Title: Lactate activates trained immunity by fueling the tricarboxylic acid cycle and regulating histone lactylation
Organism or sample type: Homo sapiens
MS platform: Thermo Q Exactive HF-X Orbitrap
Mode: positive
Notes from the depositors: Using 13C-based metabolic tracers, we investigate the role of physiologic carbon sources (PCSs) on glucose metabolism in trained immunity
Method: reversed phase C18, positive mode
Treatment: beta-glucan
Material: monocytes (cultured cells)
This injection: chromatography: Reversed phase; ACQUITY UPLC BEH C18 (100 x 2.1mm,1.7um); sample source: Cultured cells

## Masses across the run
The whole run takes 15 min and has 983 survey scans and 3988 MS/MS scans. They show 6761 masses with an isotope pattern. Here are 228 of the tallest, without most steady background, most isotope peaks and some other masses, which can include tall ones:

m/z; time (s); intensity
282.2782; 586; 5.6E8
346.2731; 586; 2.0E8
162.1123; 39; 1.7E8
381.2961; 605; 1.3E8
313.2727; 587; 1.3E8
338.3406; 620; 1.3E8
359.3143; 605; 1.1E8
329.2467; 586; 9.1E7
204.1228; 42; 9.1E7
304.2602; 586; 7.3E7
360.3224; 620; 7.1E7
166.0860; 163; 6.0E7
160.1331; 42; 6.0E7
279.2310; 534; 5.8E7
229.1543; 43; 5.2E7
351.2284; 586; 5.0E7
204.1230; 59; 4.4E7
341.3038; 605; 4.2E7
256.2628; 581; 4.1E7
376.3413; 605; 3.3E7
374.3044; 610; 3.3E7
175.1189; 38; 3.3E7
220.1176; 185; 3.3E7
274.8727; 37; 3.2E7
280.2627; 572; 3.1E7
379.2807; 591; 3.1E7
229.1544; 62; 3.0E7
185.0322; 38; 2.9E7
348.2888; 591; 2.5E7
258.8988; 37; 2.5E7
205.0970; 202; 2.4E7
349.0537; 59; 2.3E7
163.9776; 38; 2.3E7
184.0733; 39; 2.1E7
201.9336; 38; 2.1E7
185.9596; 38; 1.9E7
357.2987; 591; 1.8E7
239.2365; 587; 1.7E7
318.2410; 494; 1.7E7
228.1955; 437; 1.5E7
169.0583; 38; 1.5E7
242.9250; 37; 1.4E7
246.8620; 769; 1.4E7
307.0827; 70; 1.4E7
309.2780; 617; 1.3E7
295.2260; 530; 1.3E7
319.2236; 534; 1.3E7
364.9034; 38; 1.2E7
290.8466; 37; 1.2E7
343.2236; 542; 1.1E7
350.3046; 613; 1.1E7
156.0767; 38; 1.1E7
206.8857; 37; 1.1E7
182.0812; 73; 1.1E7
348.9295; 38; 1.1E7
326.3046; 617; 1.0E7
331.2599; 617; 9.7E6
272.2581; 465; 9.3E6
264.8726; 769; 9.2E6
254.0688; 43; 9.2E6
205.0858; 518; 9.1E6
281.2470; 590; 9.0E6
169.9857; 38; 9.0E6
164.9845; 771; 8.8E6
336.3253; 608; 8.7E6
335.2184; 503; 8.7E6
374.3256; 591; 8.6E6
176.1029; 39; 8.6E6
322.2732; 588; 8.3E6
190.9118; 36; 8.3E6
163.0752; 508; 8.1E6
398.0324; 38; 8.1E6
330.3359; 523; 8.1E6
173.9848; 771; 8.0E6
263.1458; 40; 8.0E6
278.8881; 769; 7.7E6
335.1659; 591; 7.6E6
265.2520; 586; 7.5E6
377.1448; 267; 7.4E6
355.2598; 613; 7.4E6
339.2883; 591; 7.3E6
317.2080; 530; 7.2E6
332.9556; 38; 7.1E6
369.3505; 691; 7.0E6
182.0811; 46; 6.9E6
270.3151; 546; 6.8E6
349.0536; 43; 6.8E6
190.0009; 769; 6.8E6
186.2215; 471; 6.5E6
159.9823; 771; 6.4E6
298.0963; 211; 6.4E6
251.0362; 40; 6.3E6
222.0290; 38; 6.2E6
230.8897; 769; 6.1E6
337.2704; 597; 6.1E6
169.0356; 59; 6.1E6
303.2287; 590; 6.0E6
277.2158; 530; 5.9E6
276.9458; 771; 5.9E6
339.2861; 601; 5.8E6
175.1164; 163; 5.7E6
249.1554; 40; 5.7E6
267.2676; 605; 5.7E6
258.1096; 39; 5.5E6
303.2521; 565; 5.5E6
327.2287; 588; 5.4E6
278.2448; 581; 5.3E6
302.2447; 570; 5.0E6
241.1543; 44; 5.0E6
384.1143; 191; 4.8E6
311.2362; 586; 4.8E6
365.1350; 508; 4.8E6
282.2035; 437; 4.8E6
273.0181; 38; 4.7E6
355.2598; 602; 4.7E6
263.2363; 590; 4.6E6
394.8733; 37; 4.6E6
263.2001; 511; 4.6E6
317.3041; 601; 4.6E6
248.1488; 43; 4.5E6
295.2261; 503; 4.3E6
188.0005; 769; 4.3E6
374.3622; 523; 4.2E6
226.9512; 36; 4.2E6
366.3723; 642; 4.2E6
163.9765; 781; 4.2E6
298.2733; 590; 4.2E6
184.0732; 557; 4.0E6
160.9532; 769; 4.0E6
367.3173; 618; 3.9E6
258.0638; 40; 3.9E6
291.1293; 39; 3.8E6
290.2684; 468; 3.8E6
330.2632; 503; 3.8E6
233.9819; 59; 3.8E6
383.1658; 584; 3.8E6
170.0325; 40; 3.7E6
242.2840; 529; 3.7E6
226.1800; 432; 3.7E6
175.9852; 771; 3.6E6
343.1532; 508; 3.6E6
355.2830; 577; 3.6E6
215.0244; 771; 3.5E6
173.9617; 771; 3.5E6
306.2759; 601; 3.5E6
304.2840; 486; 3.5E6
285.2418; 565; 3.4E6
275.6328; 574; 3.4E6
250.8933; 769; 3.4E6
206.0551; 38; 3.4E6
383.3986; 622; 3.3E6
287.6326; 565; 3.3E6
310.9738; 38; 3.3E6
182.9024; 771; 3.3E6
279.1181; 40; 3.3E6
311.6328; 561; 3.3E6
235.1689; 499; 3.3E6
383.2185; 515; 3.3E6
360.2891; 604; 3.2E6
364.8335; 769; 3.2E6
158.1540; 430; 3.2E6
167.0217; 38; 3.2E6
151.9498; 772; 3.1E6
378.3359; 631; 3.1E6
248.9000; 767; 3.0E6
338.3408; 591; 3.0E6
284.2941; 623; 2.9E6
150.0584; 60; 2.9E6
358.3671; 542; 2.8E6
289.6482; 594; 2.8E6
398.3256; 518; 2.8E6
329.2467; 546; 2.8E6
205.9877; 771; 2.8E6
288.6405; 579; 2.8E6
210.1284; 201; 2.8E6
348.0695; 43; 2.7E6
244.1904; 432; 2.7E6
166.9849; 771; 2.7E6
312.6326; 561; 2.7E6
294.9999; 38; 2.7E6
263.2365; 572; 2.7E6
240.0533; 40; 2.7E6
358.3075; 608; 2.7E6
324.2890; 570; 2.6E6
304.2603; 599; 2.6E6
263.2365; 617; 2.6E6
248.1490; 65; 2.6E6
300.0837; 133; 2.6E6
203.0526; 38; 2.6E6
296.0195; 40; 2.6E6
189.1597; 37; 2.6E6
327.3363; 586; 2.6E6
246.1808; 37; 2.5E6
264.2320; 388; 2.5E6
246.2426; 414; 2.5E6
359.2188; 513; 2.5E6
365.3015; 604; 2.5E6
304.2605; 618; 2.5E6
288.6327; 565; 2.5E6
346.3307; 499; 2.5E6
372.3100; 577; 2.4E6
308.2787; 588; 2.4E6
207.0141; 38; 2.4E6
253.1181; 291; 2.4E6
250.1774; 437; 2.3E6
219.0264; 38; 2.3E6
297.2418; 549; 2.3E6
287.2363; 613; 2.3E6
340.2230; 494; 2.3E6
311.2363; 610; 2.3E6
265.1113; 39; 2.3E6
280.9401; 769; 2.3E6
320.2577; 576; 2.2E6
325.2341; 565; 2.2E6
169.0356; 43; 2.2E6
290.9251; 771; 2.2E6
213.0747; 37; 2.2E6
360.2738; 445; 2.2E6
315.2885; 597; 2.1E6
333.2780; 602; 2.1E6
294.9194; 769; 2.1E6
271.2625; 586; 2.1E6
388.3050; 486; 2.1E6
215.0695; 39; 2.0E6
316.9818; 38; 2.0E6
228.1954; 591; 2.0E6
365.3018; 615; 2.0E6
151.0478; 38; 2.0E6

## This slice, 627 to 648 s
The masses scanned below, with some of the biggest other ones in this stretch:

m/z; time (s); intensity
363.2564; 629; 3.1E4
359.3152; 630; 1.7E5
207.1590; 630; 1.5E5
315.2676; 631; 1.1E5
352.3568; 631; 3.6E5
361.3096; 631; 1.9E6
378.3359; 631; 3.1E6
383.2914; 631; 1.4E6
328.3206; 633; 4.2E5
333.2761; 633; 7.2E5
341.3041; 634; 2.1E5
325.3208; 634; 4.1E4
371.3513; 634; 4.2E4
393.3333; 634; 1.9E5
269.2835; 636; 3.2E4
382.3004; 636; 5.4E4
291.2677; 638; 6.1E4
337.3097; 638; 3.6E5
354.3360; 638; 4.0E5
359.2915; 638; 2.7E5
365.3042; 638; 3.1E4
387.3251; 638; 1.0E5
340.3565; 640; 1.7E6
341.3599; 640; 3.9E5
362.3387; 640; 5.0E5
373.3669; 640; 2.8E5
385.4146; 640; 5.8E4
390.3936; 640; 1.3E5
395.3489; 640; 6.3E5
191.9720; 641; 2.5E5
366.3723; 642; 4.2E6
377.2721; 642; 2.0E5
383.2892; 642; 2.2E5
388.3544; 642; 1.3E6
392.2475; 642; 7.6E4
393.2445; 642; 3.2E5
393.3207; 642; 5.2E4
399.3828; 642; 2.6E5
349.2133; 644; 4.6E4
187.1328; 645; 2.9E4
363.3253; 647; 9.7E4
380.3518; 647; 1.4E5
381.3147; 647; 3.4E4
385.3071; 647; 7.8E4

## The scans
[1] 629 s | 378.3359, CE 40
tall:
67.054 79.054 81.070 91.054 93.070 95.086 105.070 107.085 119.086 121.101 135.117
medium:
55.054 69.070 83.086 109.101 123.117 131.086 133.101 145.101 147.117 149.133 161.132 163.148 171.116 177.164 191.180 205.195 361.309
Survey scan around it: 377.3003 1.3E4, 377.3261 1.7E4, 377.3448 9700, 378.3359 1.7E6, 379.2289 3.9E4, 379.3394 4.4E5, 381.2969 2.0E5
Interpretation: Composition C24H44NO2+; not identified further. Likely class: Fatty Acyls.
Annotated peaks:
55.054 C4H7+
67.054 C5H7+
69.070 C5H9+
79.054 C6H7+
81.070 C6H9+
83.086 C6H11+
91.054 C7H7+
93.070 C7H9+
95.086 C7H11+
105.070 C8H9+
107.085 C8H11+
109.101 C8H13+
119.086 C9H11+
121.101 C9H13+
123.117 C9H15+
131.086 C10H11+
133.101 C10H13+
135.117 C10H15+
145.101 C11H13+
147.117 C11H15+
149.133 C11H17+
161.132 C12H17+
163.148 C12H19+
171.116 C13H15+
177.164 C13H21+
191.180 C14H23+
205.195 C15H25+
361.309 C24H41O2+

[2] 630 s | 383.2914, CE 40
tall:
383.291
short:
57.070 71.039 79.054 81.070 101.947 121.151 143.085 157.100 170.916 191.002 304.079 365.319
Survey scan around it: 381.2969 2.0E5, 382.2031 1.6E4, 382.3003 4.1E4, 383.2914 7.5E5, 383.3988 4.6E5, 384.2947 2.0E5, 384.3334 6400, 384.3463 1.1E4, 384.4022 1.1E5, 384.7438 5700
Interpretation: Elutes with scan 1, and the two masses fit one molecule, C24H40O2, as [M+NH4]+ there and [M+Na]+ here. The ion is then C24H40NaO2+.

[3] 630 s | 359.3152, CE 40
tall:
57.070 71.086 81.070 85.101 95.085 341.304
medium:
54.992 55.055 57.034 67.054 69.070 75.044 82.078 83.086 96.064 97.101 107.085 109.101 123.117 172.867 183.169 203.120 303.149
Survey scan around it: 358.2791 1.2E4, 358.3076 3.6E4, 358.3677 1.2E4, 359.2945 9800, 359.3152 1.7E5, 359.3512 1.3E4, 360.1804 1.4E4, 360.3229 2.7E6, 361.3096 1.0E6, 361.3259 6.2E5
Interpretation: [M+H]+ of C21H42O4. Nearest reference: MG 18:0; the fit is partial. (monoacylglycerol).
Annotated peaks:
55.055 C4H7+
57.034 C3H5O+
57.070 C4H9+
67.054 C5H7+
69.070 C5H9+
71.086 C5H11+
75.044 C3H7O2+
81.070 C6H9+
83.086 C6H11+
85.101 C6H13+
95.085 C7H11+
97.101 C7H13+
107.085 C8H11+
109.101 C8H13+
123.117 C9H15+
341.304 C21H41O3+

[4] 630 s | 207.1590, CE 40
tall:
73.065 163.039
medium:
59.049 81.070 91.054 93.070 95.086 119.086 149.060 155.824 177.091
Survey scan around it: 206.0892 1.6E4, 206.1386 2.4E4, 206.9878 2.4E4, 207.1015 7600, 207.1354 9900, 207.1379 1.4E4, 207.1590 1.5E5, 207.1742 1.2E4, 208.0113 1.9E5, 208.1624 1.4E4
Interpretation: Ion formula probably C10H23O4+. Likely class: Organooxygen compounds.
Annotated peaks:
59.049 C3H7O+
73.065 C4H9O+
81.070 C6H9+
91.054 C7H7+
93.070 C7H9+
95.086 C7H11+
119.086 C9H11+

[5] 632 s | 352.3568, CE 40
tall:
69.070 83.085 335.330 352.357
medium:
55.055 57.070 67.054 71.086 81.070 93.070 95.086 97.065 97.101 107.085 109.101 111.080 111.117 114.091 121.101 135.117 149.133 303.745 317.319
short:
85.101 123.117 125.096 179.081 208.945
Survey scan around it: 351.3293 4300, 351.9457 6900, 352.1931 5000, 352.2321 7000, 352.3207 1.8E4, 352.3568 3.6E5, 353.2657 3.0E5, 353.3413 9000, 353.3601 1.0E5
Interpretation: C23H46NO+; most likely C23H45NO as [M+H]+. No structure assigned. Likely class: Fatty Acyls.
Annotated peaks:
55.055 C4H7+
57.070 C4H9+
67.054 C5H7+
69.070 C5H9+
71.086 C5H11+
81.070 C6H9+
83.085 C6H11+
85.101 C6H13+
93.070 C7H9+
95.086 C7H11+
97.065 C6H9O+
97.101 C7H13+
107.085 C8H11+
109.101 C8H13+
111.080 C7H11O+
111.117 C8H15+
114.091 C6H12NO+
121.101 C9H13+
123.117 C9H15+
125.096 C8H13O+
135.117 C10H15+
149.133 C11H17+
317.319 C23H41+
335.330 C23H43O+
352.357 C23H46NO+ (precursor)

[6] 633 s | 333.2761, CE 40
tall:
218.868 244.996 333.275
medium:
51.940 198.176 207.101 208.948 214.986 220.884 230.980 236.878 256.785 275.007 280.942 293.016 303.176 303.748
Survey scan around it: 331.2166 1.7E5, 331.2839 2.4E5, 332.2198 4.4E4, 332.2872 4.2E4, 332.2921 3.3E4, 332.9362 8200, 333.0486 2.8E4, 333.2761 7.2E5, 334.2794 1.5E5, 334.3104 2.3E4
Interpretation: Ion formula probably C20H38NaO2+. Another ion of the same compound would help confirm this. Some main peaks are unassigned, so the spectrum may be mixed.

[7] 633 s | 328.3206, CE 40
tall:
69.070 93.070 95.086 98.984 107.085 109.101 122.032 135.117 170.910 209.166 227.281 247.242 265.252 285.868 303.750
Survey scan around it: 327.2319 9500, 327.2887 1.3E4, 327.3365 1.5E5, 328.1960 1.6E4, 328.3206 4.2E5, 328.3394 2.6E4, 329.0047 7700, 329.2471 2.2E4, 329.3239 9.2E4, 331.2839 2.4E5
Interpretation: Ion formula probably C20H42NO2+.
Annotated peaks:
69.070 C5H9+
93.070 C7H9+
95.086 C7H11+
107.085 C8H11+
109.101 C8H13+
135.117 C10H15+
247.242 C18H31+
265.252 C18H33O+

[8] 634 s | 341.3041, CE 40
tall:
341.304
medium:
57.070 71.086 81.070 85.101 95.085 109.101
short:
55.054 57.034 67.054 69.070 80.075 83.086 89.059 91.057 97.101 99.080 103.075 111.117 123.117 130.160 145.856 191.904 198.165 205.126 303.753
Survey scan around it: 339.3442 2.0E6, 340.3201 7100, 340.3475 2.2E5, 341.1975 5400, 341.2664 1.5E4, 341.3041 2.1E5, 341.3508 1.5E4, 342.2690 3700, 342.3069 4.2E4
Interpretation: Likely the lipid MG 18:0 (C21H42O4, [M+H-H2O]+).
Annotated peaks:
55.054 C4H7+
57.034 C3H5O+
57.070 C4H9+
67.054 C5H7+
69.070 C5H9+
71.086 C5H11+
81.070 C6H9+
83.086 C6H11+
85.101 C6H13+
95.085 C7H11+
97.101 C7H13+
99.080 C6H11O+
103.075 C5H11O2+
109.101 C8H13+
111.117 C8H15+
123.117 C9H15+
341.304 C21H41O3+ (precursor)

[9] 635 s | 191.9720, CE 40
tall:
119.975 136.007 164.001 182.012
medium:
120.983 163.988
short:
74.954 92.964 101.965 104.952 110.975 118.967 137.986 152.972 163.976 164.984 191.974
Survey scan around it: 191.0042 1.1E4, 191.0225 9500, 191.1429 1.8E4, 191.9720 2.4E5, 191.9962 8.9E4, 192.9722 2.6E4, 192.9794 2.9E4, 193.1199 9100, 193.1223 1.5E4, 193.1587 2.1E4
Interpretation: Reads as metal adduct ion.

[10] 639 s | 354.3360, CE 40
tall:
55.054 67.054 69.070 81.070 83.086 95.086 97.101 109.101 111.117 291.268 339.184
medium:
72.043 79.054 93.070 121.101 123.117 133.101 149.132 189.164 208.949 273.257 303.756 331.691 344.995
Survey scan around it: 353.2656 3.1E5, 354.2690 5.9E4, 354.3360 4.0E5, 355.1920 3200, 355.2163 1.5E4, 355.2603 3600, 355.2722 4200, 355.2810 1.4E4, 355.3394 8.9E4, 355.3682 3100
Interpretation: Ion formula probably C22H44NO2+.
Annotated peaks:
55.054 C4H7+
67.054 C5H7+
69.070 C5H9+
79.054 C6H7+
81.070 C6H9+
83.086 C6H11+
93.070 C7H9+
95.086 C7H11+
97.101 C7H13+
109.101 C8H13+
111.117 C8H15+
121.101 C9H13+
123.117 C9H15+
133.101 C10H13+
149.132 C11H17+
189.164 C14H21+
273.257 C20H33+
291.268 C20H35O+

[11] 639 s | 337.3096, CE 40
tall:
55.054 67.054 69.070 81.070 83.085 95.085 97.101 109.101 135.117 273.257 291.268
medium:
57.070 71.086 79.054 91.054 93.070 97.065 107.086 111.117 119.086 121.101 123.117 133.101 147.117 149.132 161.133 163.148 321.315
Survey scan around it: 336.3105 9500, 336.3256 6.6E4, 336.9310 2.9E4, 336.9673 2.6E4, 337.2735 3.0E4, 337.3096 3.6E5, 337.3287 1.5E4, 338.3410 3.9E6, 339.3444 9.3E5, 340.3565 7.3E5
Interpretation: Appears at about the same time as scan 10, and the two masses fit one molecule, C22H40O2, as [M+NH4]+ there and [M+H]+ here. The ion is then C22H41O2+.
Annotated peaks:
55.054 C4H7+
57.070 C4H9+
67.054 C5H7+
69.070 C5H9+
71.086 C5H11+
79.054 C6H7+
81.070 C6H9+
83.085 C6H11+
91.054 C7H7+
93.070 C7H9+
95.085 C7H11+
97.065 C6H9O+
97.101 C7H13+
107.086 C8H11+
109.101 C8H13+
111.117 C8H15+
119.086 C9H11+
121.101 C9H13+
123.117 C9H15+
133.101 C10H13+
135.117 C10H15+
147.117 C11H15+
149.132 C11H17+
161.133 C12H17+
163.148 C12H19+
273.257 C20H33+
291.268 C20H35O+

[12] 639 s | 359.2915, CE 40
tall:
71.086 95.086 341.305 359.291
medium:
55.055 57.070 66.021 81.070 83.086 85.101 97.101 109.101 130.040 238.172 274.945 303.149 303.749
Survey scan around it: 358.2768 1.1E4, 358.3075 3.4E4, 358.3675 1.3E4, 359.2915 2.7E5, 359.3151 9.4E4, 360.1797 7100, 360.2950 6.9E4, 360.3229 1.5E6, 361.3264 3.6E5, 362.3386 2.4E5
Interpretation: Appears at about the same time as scan 10, and the two masses fit one molecule, C22H40O2, as [M+NH4]+ there and [M+Na]+ here. That would make the ion C22H40NaO2+.
Annotated peaks:
55.055 C4H7+
57.070 C4H9+
71.086 C5H11+
81.070 C6H9+
83.086 C6H11+
85.101 C6H13+
95.086 C7H11+
97.101 C7H13+
109.101 C8H13+
359.291 C22H40NaO2+ (precursor)

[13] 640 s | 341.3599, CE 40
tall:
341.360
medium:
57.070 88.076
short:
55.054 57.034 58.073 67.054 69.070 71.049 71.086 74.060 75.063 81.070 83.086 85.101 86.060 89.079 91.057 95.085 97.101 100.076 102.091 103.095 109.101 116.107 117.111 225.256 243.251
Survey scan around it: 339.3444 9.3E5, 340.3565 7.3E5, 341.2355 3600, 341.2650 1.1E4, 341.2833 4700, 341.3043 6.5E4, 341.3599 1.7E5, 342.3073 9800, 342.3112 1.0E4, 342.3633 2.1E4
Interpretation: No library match. No formula scored well. Fragments with one fitting formula: 116.107 C6H14NO+, 109.101 C8H13+, 102.091 C5H12NO+, 100.076 C5H10NO+, 97.101 C7H13+, 95.085 C7H11+, 88.076 C4H10NO+, 86.060 C4H8NO+, 85.101 C6H13+, 83.086 C6H11+, 81.070 C6H9+, 74.060 C3H8NO+, 71.086 C5H11+, 71.049 C4H7O+, 69.070 C5H9+, 67.054 C5H7+, 57.070 C4H9+, 57.034 C3H5O+, 55.054 C4H7+.

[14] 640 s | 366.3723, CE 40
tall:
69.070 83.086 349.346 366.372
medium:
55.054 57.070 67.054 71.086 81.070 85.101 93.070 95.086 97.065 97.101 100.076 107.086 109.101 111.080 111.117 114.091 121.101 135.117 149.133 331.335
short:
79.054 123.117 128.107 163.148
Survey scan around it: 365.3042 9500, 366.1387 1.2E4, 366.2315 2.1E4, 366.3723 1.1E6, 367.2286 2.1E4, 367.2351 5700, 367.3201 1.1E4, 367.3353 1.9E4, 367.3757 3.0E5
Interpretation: C24H48NO+; most likely C24H47NO as [M+H]+. No structure assigned. Likely class: Fatty Acyls.
Annotated peaks:
55.054 C4H7+
57.070 C4H9+
67.054 C5H7+
69.070 C5H9+
71.086 C5H11+
79.054 C6H7+
81.070 C6H9+
83.086 C6H11+
85.101 C6H13+
93.070 C7H9+
95.086 C7H11+
97.065 C6H9O+
97.101 C7H13+
100.076 C5H10NO+
107.086 C8H11+
109.101 C8H13+
111.080 C7H11O+
111.117 C8H15+
114.091 C6H12NO+
121.101 C9H13+
123.117 C9H15+
128.107 C7H14NO+
135.117 C10H15+
149.133 C11H17+
163.148 C12H19+
331.335 C24H43+
349.346 C24H45O+
366.372 C24H48NO+ (precursor)

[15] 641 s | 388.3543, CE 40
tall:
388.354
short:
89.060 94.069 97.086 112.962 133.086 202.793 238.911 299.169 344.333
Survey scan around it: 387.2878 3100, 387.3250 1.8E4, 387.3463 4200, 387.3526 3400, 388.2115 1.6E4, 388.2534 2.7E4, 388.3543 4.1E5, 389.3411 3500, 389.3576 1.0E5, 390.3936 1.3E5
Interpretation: Comes out with scan 14, and the two masses fit one molecule, C24H47NO, as [M+H]+ there and [M+Na]+ here. So this ion is probably C24H47NNaO+.

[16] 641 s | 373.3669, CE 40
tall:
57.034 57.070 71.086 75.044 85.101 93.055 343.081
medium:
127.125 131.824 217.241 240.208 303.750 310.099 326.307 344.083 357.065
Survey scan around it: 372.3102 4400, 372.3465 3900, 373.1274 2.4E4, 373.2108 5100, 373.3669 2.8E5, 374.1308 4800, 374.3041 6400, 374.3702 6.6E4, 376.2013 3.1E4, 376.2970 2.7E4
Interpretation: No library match. No formula scored well. Fragments with one fitting formula: 93.055 C3H9O3+, 85.101 C6H13+, 75.044 C3H7O2+, 71.086 C5H11+, 57.070 C4H9+, 57.034 C3H5O+.

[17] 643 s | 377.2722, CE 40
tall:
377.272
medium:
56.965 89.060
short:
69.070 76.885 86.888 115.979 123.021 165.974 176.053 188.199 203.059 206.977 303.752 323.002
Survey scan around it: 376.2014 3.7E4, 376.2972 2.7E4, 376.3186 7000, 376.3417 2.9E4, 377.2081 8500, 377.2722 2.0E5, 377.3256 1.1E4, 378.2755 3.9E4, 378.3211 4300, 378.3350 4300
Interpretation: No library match. No formula scored well. Fragments with one fitting formula: 89.060 C4H9O2+, 69.070 C5H9+. Possible markers: 89.060 (polyethylene glycol unit).

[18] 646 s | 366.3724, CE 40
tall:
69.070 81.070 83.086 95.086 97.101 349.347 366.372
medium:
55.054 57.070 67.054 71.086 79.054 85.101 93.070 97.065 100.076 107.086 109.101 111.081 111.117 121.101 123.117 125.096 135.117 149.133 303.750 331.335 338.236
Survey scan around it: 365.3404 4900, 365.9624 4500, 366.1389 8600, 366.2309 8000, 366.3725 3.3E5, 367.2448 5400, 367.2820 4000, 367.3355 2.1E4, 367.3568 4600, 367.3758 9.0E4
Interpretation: C24H48NO+; most likely C24H47NO as [M+H]+. No structure assigned. Likely class: Fatty Acyls.
Annotated peaks:
55.054 C4H7+
57.070 C4H9+
67.054 C5H7+
69.070 C5H9+
71.086 C5H11+
79.054 C6H7+
81.070 C6H9+
83.086 C6H11+
85.101 C6H13+
93.070 C7H9+
95.086 C7H11+
97.065 C6H9O+
97.101 C7H13+
100.076 C5H10NO+
107.086 C8H11+
109.101 C8H13+
111.081 C7H11O+
111.117 C8H15+
121.101 C9H13+
123.117 C9H15+
125.096 C8H13O+
135.117 C10H15+
149.133 C11H17+
331.335 C24H43+
349.347 C24H45O+
366.372 C24H48NO+ (precursor)

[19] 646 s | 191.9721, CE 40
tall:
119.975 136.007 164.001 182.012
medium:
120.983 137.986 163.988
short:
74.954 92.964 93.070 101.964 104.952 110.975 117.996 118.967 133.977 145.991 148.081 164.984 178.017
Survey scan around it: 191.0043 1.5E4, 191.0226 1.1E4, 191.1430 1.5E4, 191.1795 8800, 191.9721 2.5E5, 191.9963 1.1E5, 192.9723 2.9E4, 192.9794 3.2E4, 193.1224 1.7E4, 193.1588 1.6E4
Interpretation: Reads as metal adduct ion.

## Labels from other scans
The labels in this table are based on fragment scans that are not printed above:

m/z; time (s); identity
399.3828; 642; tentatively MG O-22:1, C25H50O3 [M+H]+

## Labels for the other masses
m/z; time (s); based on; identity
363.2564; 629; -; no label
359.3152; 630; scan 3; tentatively MG 18:0 or an isomer, C21H42O4 [M+H]+
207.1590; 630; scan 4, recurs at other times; tentatively C10H23O4+ (perhaps background, or a peak's tail)
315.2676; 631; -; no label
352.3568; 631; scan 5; probably C23H45NO [M+H]+
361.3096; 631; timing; probably [M+H]+ of the molecule that gives 378.3359 (C24H40O2)
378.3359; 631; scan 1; C24H44NO2+, which with 361.3096 and 383.2914 fits [M+NH4]+ of C24H40O2
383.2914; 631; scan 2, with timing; probably [M+Na]+ of the molecule that gives 378.3359 (C24H40O2)
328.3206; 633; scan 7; tentatively C20H42NO2+
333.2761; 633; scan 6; tentatively C20H38NaO2+ (the spectrum may be mixed)
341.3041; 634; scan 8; likely MG 18:0, C21H42O4 [M+H-H2O]+
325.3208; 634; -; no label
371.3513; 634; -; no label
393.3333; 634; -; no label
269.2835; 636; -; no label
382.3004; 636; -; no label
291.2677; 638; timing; probably an in-source fragment of the molecule that gives 354.3360 (tentatively C22H40O2)
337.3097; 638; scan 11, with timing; probably [M+H]+ of the molecule that gives 354.3360 (tentatively C22H40O2)
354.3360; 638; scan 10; tentatively C22H44NO2+, which with 337.3097, 359.2915 and 291.2677 fits [M+NH4]+ of C22H40O2
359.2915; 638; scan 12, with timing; probably [M+Na]+ of the molecule that gives 354.3360 (tentatively C22H40O2)
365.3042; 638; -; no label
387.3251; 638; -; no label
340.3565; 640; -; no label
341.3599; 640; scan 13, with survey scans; probably an isotope peak of 340.3565
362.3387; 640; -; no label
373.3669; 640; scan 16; no label
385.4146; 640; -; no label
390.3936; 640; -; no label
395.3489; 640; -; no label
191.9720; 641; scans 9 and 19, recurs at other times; probably a metal adduct ion (perhaps background, or a peak's tail)
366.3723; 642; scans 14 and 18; probably C24H47NO [M+H]+
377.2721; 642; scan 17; no label
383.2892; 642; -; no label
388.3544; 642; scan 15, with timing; probably [M+Na]+ of the molecule that gives 366.3723 (C24H47NO)
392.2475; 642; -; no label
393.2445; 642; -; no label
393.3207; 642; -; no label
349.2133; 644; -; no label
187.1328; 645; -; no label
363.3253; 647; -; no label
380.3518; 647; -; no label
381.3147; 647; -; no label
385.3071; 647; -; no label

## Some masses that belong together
- At 631 s, 3 masses probably come from one molecule, C24H40O2: 378.3359 [M+NH4]+, 361.3096 [M+H]+ and 383.2914 [M+Na]+.
- At 638 s, 4 masses probably come from one molecule, C22H40O2: 354.3360 [M+NH4]+, 337.3097 [M+H]+, 359.2915 [M+Na]+ and 291.2677 fragment.
- At 642 s, 2 masses probably come from one molecule, C24H47NO: 366.3723 [M+H]+ and 388.3544 [M+Na]+.